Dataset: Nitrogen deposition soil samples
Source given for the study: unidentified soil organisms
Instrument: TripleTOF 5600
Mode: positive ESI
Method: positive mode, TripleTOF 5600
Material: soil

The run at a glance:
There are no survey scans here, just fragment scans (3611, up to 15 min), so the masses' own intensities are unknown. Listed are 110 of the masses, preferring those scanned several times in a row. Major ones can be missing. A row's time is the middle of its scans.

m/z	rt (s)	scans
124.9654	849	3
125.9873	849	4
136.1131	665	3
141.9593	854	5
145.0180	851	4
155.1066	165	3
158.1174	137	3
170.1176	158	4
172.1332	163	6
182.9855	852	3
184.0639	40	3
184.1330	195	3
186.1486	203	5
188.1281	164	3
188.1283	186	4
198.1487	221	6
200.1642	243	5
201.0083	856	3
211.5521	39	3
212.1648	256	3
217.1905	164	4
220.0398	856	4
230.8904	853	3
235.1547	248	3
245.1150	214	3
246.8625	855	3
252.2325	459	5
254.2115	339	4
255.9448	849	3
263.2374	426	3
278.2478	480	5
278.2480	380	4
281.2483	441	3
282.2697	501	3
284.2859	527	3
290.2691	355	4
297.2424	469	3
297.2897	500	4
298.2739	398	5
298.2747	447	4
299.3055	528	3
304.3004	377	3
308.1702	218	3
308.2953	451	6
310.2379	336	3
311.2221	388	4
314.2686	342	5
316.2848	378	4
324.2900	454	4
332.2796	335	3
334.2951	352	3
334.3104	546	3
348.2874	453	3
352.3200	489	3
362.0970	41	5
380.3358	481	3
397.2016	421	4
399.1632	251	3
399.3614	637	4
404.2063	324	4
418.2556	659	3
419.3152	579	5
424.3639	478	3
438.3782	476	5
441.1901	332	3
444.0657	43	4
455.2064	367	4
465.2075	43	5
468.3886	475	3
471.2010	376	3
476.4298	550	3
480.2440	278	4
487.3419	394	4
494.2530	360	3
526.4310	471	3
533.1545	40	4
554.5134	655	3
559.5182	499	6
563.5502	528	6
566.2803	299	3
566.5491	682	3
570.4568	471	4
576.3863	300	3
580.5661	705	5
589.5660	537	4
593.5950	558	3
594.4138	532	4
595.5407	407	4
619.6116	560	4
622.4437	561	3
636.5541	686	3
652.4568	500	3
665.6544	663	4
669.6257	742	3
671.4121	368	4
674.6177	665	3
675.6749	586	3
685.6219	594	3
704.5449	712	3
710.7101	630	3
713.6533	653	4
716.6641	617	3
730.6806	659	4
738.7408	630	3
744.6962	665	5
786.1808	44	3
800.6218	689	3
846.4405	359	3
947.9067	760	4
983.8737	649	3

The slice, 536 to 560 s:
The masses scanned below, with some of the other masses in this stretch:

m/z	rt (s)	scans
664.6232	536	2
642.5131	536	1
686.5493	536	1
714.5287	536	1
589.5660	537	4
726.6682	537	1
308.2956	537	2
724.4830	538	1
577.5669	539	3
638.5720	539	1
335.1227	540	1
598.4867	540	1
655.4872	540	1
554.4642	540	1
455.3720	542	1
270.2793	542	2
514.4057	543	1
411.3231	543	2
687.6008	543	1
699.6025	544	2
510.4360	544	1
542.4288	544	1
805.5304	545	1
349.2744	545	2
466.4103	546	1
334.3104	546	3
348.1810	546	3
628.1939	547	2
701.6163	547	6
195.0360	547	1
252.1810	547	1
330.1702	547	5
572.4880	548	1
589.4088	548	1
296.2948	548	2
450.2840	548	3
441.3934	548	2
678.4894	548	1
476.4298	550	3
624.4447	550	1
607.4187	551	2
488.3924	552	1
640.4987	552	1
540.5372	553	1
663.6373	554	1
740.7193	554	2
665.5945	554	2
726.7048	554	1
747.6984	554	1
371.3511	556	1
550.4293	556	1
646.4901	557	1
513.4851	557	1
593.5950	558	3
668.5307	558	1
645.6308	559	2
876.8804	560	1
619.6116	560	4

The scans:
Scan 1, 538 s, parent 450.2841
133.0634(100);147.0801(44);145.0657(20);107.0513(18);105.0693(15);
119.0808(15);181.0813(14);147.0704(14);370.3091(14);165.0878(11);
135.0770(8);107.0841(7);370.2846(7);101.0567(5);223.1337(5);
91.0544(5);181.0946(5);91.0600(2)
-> C25H40NO6+; most likely C25H36O6 as [M+NH4]+. No structure assigned. Likely class: Benzene and substituted derivatives. A better scan would help confirm this.
Peak formulas, by exact mass:
91.0544: C7H7+
105.0693: C8H9+
107.0841: C8H11+
133.0634: C9H9O+
145.0657: C10H9O+
147.0801: C10H11O+
223.1337: C13H19O3+

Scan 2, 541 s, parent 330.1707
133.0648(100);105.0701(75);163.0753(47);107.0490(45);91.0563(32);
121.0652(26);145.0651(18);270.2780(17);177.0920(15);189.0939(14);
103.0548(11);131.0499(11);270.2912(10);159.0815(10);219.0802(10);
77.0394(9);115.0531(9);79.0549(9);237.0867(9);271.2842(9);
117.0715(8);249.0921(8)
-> [M+NH4]+ of C19H20O4; a weak lead is c1cc(OCC2CO2)ccc1Cc1ccc(OCC2CO2)cc1 or something close to it. Likely class: Benzene and substituted derivatives.
Structure candidates for C19H20O4 [M+NH4]+, most likely first:
c1cc(OCC2CO2)ccc1Cc1ccc(OCC2CO2)cc1, p=29%
c1ccc(OCC2CO2)c(Cc2ccccc2OCC2CO2)c1, p=12%
c1ccc(OCC2CO2)c(Cc2ccc(OCC3CO3)cc2)c1, p=7%
none of these, p=52%
Peak formulas, by exact mass:
77.0394: C6H5+
79.0549: C6H7+
103.0548: C8H7+
105.0701: C8H9+
107.0490: C7H7O+
115.0531: C9H7+
117.0715: C9H9+
121.0652: C8H9O+
131.0499: C9H7O+
133.0648: C9H9O+
145.0651: C10H9O+
159.0815: C11H11O+
163.0753: C10H11O2+
177.0920: C11H13O2+
219.0802: C16H11O+
249.0921: C17H13O2+

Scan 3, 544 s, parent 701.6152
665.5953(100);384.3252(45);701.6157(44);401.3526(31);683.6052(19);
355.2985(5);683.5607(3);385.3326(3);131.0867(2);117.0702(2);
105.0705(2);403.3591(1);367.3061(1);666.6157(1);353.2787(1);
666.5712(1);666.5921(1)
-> [M+H]+ of C44H80N2O4; a weak lead is CCCCCCC(O)CCCCCCCCCCC(=O)NCc1cccc(CNC(=O)CCCCCCCCCCC(O)CCCCCC)c1 or something close to it. Likely class: Fatty Acyls.
Peak formulas, by exact mass:
384.3252: C26H42NO+
401.3526: C26H45N2O+
665.5953: C44H77N2O2+ (2 H2O lost)
683.6052: C44H79N2O3+ (H2O lost)
701.6157: precursor

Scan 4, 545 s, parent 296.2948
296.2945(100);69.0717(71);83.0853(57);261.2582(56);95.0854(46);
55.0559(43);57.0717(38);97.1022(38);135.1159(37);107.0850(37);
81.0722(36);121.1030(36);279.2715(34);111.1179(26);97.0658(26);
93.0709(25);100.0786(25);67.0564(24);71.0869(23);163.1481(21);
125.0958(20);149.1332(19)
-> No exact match. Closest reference: FA 18:1 amide ([M+H]+ 282.2791), shifted by +14.0157 (+CH2). (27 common, 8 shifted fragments) Likely C19H37NO, observed as [M+H]+. Most simply one more CH2 (methylated form or homolog), position undetermined. The formula is firmer than the structure.
Peak formulas, by exact mass:
55.0559: C4H7+
57.0717: C4H9+
69.0717: C5H9+
71.0869: C5H11+
83.0853: C6H11+
93.0709: C7H9+
95.0854: C7H11+
97.0658: C6H9O+
97.1022: C7H13+
107.0850: C8H11+
111.1179: C8H15+
121.1030: C9H13+
125.0958: C8H13O+
135.1159: C10H15+
149.1332: C11H17+
261.2582: C19H33+ (H2O + NH3 lost)
279.2715: C19H35O+ (NH3 lost)
296.2945: precursor

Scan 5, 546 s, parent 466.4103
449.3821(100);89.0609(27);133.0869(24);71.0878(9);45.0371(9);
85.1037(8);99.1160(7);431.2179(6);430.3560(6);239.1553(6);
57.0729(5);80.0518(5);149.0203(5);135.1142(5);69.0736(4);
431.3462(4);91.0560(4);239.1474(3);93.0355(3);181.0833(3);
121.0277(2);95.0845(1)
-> Ion formula probably C25H56NO6+. The call may need more than this one scan.
Peak formulas, by exact mass:
99.1160: C7H15+
449.3821: C25H53O6+ (NH3 lost)

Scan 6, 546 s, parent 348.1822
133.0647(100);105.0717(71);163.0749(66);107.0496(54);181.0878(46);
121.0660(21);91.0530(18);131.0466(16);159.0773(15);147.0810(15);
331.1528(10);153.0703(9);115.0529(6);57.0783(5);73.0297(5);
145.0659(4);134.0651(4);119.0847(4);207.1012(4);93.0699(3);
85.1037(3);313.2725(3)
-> C19H26NO5+; most likely C19H22O5 as [M+NH4]+. No structure assigned.
Structure candidates for C19H22O5 [M+NH4]+, most likely first:
OCC(O)COc1ccc(Cc2ccc(OCC3CO3)cc2)cc1, p=13%
OCC(O)COc1ccccc1Cc1ccccc1OCC1CO1, p=6%
OCC(O)COc1ccccc1Cc1ccc(OCC2CO2)cc1, p=5%
none of these, p=76%
Peak formulas, by exact mass:
73.0297: C3H5O2+
91.0530: C7H7+
105.0717: C8H9+
107.0496: C7H7O+
115.0529: C9H7+
121.0660: C8H9O+
133.0647: C9H9O+
145.0659: C10H9O+
147.0810: C10H11O+
153.0703: C12H9+
163.0749: C10H11O2+
181.0878: C10H13O3+
331.1528: C19H23O5+ (NH3 lost)

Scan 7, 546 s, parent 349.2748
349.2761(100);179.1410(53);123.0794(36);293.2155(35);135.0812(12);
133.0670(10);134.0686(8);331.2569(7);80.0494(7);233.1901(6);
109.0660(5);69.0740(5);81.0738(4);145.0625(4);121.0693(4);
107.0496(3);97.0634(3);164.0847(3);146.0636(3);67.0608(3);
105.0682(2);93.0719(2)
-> Ion formula probably C22H37O3+. A better scan would help confirm this.

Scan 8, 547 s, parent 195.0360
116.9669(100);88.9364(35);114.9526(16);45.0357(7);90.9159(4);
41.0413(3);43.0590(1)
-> Likely inorganic or metal-containing ion.

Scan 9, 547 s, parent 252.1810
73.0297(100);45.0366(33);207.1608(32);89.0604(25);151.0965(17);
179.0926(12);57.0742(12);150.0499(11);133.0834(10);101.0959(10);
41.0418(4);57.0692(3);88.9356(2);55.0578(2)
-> [M+NH4]+ of C11H22O5; best candidate, uncertain: 2-[2-(2-butoxyethoxy)ethoxy]ethyl formate, CCCCOCCOCCOCCOC=O. Likely class: Carboxylic acids and derivatives.
Structure candidates for C11H22O5 [M+NH4]+, most likely first:
2-[2-(2-butoxyethoxy)ethoxy]ethyl formate, CCCCOCCOCCOCCOC=O, p=59%
none of these, p=41%
Peak formulas, by exact mass:
73.0297: C3H5O2+
89.0604: C4H9O2+
101.0959: C6H13O+
151.0965: C6H15O4+
179.0926: C7H15O5+ (C4H11N lost)
207.1608: C10H23O4+ (CH3NO lost)

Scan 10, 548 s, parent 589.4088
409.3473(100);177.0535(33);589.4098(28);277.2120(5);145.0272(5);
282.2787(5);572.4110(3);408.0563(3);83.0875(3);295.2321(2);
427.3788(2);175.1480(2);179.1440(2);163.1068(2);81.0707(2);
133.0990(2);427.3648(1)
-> The ion is C35H57O7+. Another ion of the same compound would help confirm this.
Peak formulas, by exact mass:
145.0272: C9H5O2+
177.0535: C10H9O3+
409.3473: C29H45O+
589.4098: precursor

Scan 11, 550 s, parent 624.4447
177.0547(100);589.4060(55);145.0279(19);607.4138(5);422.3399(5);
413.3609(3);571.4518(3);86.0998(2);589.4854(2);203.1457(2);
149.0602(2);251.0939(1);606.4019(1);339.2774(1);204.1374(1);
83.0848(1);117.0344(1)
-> C35H62NO8+; most likely C35H58O8 as [M+NH4]+. No structure assigned. Likely class: Cinnamic acids and derivatives.
Structure candidates for C35H58O8 [M+NH4]+, most likely first:
COc1cc(C=CC(=O)OCC(O)COC(=O)CCCCCCCCCCCCCCCCCCCCCO)ccc1O (in silico), p=11%
COc1cc(C=CC(=O)OCCCCCCCCCCCCCCCCCCCCCC(=O)OCC(O)CO)ccc1O (in silico), p=5%
none of these, p=84%
Peak formulas, by exact mass:
145.0279: C9H5O2+
177.0547: C10H9O3+
589.4060: C35H57O7+ (H2O + NH3 lost)

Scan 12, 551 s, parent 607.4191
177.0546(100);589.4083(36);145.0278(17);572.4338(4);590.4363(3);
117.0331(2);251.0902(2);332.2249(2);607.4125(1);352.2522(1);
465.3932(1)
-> Comes out with scan 11, and together they fit one molecule, C35H58O8, as [M+NH4]+ there and [M+H]+ here. The ion is then C35H59O8+.
Structure candidates for C35H58O8 [M+H]+, most likely first:
COc1cc(C=CC(=O)OCC(O)COC(=O)CCCCCCCCCCCCCCCCCCCCCO)ccc1O (in silico), p=13%
COc1cc(C=CC(=O)OCCCCCCCCCCCCCCCCCCCCCC(=O)OCC(O)CO)ccc1O (in silico), p=9%
none of these, p=78%
Peak formulas, by exact mass:
145.0278: C9H5O2+
177.0546: C10H9O3+
589.4083: C35H57O7+ (H2O lost)

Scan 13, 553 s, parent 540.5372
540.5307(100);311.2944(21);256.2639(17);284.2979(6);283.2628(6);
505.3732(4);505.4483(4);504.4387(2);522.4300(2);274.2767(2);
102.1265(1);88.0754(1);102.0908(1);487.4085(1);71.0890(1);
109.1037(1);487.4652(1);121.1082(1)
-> The ion is C34H70NO3+.
Peak formulas, by exact mass:
88.0754: C4H10NO+
102.0908: C5H12NO+
102.1265: C6H16N+
256.2639: C16H34NO+
274.2767: C16H36NO2+
283.2628: C18H35O2+
284.2979: C18H38NO+
311.2944: C20H39O2+
540.5307: precursor

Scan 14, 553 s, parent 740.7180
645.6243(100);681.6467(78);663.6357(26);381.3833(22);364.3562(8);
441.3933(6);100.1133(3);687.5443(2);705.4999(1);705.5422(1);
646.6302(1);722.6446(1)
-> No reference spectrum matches. Candidate ion formulas, none certain: C46H94NO5+ 0.33. Mass differences fit C3H9N to 681.6467.

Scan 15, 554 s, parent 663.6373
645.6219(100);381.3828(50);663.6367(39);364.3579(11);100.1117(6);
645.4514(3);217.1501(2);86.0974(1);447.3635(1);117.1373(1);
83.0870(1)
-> C42H83N2O3+; most likely C42H82N2O3 as [M+H]+. No structure assigned.

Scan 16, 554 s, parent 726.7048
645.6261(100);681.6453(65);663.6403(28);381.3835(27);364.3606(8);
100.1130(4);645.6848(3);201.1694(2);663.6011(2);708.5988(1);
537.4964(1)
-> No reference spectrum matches. Candidate ion formulas, none certain: C45H92NO5+ 0.11. Mass differences fit C2H7N to 681.6453.

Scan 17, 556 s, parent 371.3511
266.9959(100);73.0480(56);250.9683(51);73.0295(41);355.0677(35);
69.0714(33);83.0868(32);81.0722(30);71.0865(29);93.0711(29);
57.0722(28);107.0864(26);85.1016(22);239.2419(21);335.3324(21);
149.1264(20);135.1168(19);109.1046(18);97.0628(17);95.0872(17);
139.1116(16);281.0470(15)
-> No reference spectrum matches. Formula: undetermined. Mass differences fit 2 H2O to 335.3324. Fragments with one fitting formula: 107.0864 C8H11+, 95.0872 C7H11+, 93.0711 C7H9+, 85.1016 C6H13+, 83.0868 C6H11+, 73.0295 C3H5O2+, 71.0865 C5H11+, 69.0714 C5H9+.

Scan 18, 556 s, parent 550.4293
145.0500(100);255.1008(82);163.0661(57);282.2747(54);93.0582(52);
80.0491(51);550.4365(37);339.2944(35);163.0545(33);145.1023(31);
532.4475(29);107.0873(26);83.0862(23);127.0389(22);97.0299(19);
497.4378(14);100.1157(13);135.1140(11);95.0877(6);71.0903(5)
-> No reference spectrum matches. Formula: undetermined. Fragments with one fitting formula: 145.1023 C11H13+, 107.0873 C8H11+, 97.0299 C5H5O2+, 83.0862 C6H11+.

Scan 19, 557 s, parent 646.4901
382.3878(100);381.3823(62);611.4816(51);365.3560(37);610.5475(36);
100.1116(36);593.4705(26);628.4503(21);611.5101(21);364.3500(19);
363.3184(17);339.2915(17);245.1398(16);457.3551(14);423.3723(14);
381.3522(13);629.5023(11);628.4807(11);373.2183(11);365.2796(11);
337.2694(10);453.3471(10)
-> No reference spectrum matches. Formula: undetermined. Mass differences fit H2O to 628.4807. Fragments with one fitting formula: 100.1116 C6H14N+.

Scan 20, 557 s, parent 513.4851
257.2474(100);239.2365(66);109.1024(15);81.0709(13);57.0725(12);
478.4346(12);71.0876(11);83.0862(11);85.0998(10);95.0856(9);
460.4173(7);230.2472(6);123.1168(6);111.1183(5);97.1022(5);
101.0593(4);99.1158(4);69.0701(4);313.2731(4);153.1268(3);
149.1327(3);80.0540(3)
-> The ion is C32H65O4+.
Peak formulas, by exact mass:
81.0709: C6H9+
83.0862: C6H11+
85.0998: C6H13+
95.0856: C7H11+
97.1022: C7H13+
99.1158: C7H15+
101.0593: C5H9O2+
109.1024: C8H13+
111.1183: C8H15+
123.1168: C9H15+
239.2365: C16H31O+
257.2474: C16H33O2+

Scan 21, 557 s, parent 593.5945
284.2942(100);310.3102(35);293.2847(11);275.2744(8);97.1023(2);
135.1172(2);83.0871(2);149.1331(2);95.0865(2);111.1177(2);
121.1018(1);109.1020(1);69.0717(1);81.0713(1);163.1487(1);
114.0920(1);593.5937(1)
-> Ion formula probably C38H77N2O2+.
Peak formulas, by exact mass:
275.2744: C20H35+
284.2942: C18H38NO+
293.2847: C20H37O+
310.3102: C20H40NO+
593.5937: precursor

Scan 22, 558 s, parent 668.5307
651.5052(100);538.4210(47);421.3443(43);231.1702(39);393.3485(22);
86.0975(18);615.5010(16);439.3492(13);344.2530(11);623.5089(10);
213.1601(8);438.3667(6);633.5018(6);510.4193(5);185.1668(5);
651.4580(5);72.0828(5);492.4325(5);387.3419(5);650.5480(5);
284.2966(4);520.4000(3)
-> C36H70N5O6+; most likely C36H66N4O6 as [M+NH4]+. No structure assigned.
Peak formulas, by exact mass:
86.0975: C5H12N+
185.1668: C10H21N2O+
213.1601: C11H21N2O2+
231.1702: C11H23N2O3+
284.2966: C18H38NO+
344.2530: C17H34N3O4+
387.3419: C25H43N2O+
421.3443: C25H45N2O3+
439.3492: C20H47N4O6+
538.4210: C30H56N3O5+
615.5010: C33H67N4O6+ (C3H3N lost)
623.5089: C35H67N4O5+ (CH3NO lost)
633.5018: C36H65N4O5+ (H2O + NH3 lost)
651.5052: C36H67N4O6+ (NH3 lost)

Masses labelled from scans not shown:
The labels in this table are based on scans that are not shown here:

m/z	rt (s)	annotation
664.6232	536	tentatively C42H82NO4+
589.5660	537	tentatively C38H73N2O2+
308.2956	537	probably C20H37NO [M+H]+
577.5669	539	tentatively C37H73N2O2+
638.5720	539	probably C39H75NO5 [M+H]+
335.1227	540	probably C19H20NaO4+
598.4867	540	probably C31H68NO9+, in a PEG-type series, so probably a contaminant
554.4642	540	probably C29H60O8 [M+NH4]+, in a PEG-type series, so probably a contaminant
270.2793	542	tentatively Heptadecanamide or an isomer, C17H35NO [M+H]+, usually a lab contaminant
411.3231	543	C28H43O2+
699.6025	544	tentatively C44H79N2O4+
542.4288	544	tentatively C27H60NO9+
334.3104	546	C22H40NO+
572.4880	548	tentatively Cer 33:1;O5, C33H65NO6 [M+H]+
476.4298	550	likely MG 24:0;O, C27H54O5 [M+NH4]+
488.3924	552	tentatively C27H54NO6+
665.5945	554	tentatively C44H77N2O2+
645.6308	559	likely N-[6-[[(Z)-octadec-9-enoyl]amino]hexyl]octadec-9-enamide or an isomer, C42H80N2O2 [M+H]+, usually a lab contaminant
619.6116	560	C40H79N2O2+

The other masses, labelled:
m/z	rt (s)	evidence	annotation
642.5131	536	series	probably a PEG-type polymer or detergent, one of a series with steps of C2H4O
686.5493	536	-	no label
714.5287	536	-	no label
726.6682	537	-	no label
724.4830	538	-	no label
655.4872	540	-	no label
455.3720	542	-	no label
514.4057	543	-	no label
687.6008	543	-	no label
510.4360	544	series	probably a PEG-type polymer or detergent, one of a series with steps of C2H4O
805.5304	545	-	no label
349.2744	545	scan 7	tentatively C22H37O3+
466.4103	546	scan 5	tentatively C25H56NO6+, in a PEG-type series, so probably a contaminant
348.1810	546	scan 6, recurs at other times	probably C19H22O5 [M+NH4]+ (perhaps background, or a peak's tail)
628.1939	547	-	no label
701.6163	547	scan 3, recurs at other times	tentatively CCCCCCC(O)CCCCCCCCCCC(=O)NCc1cccc(CNC(=O)CCCCCCCCCCC(O)CCCCCC)c1 or an isomer, C44H80N2O4 [M+H]+, usually a lab contaminant (perhaps background, or a peak's tail)
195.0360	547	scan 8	probably an inorganic or metal-containing ion
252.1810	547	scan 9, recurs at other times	tentatively 2-[2-(2-butoxyethoxy)ethoxy]ethyl formate, C11H22O5 [M+NH4]+, usually a lab contaminant (perhaps background, or a peak's tail)
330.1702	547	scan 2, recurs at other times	tentatively c1cc(OCC2CO2)ccc1Cc1ccc(OCC2CO2)cc1 or an isomer, C19H20O4 [M+NH4]+, usually a lab contaminant (perhaps background, or a peak's tail)
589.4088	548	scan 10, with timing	probably [M+H-H2O]+ of the molecule that gives 607.4187 (C35H58O8)
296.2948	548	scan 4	probably C19H37NO [M+H]+
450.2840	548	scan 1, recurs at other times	probably C25H36O6 [M+NH4]+ (perhaps background, or a peak's tail)
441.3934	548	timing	probably [M+H-H2O]+ of the molecule that gives 476.4298 (likely MG 24:0;O)
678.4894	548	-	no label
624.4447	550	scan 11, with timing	probably [M+NH4]+ of the molecule that gives 607.4187 (C35H58O8)
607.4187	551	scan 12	probably C35H58O8 [M+H]+
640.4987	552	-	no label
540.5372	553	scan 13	C34H70NO3+
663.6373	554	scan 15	probably C42H82N2O3 [M+H]+
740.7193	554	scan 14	no label
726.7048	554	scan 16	no label
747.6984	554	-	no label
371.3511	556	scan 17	no label
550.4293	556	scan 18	no label
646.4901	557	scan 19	no label
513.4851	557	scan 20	C32H65O4+
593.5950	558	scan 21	tentatively C38H77N2O2+
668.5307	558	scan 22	probably C36H66N4O6 [M+NH4]+
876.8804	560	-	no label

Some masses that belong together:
- At 550 s, 2 masses probably come from one molecule, likely MG 24:0;O (C27H54O5): 476.4298 [M+NH4]+ and 441.3934 [M+H-H2O]+.
- At 551 s, 3 masses probably come from one molecule, C35H58O8: 607.4187 [M+H]+, 624.4447 [M+NH4]+ and 589.4088 [M+H-H2O]+.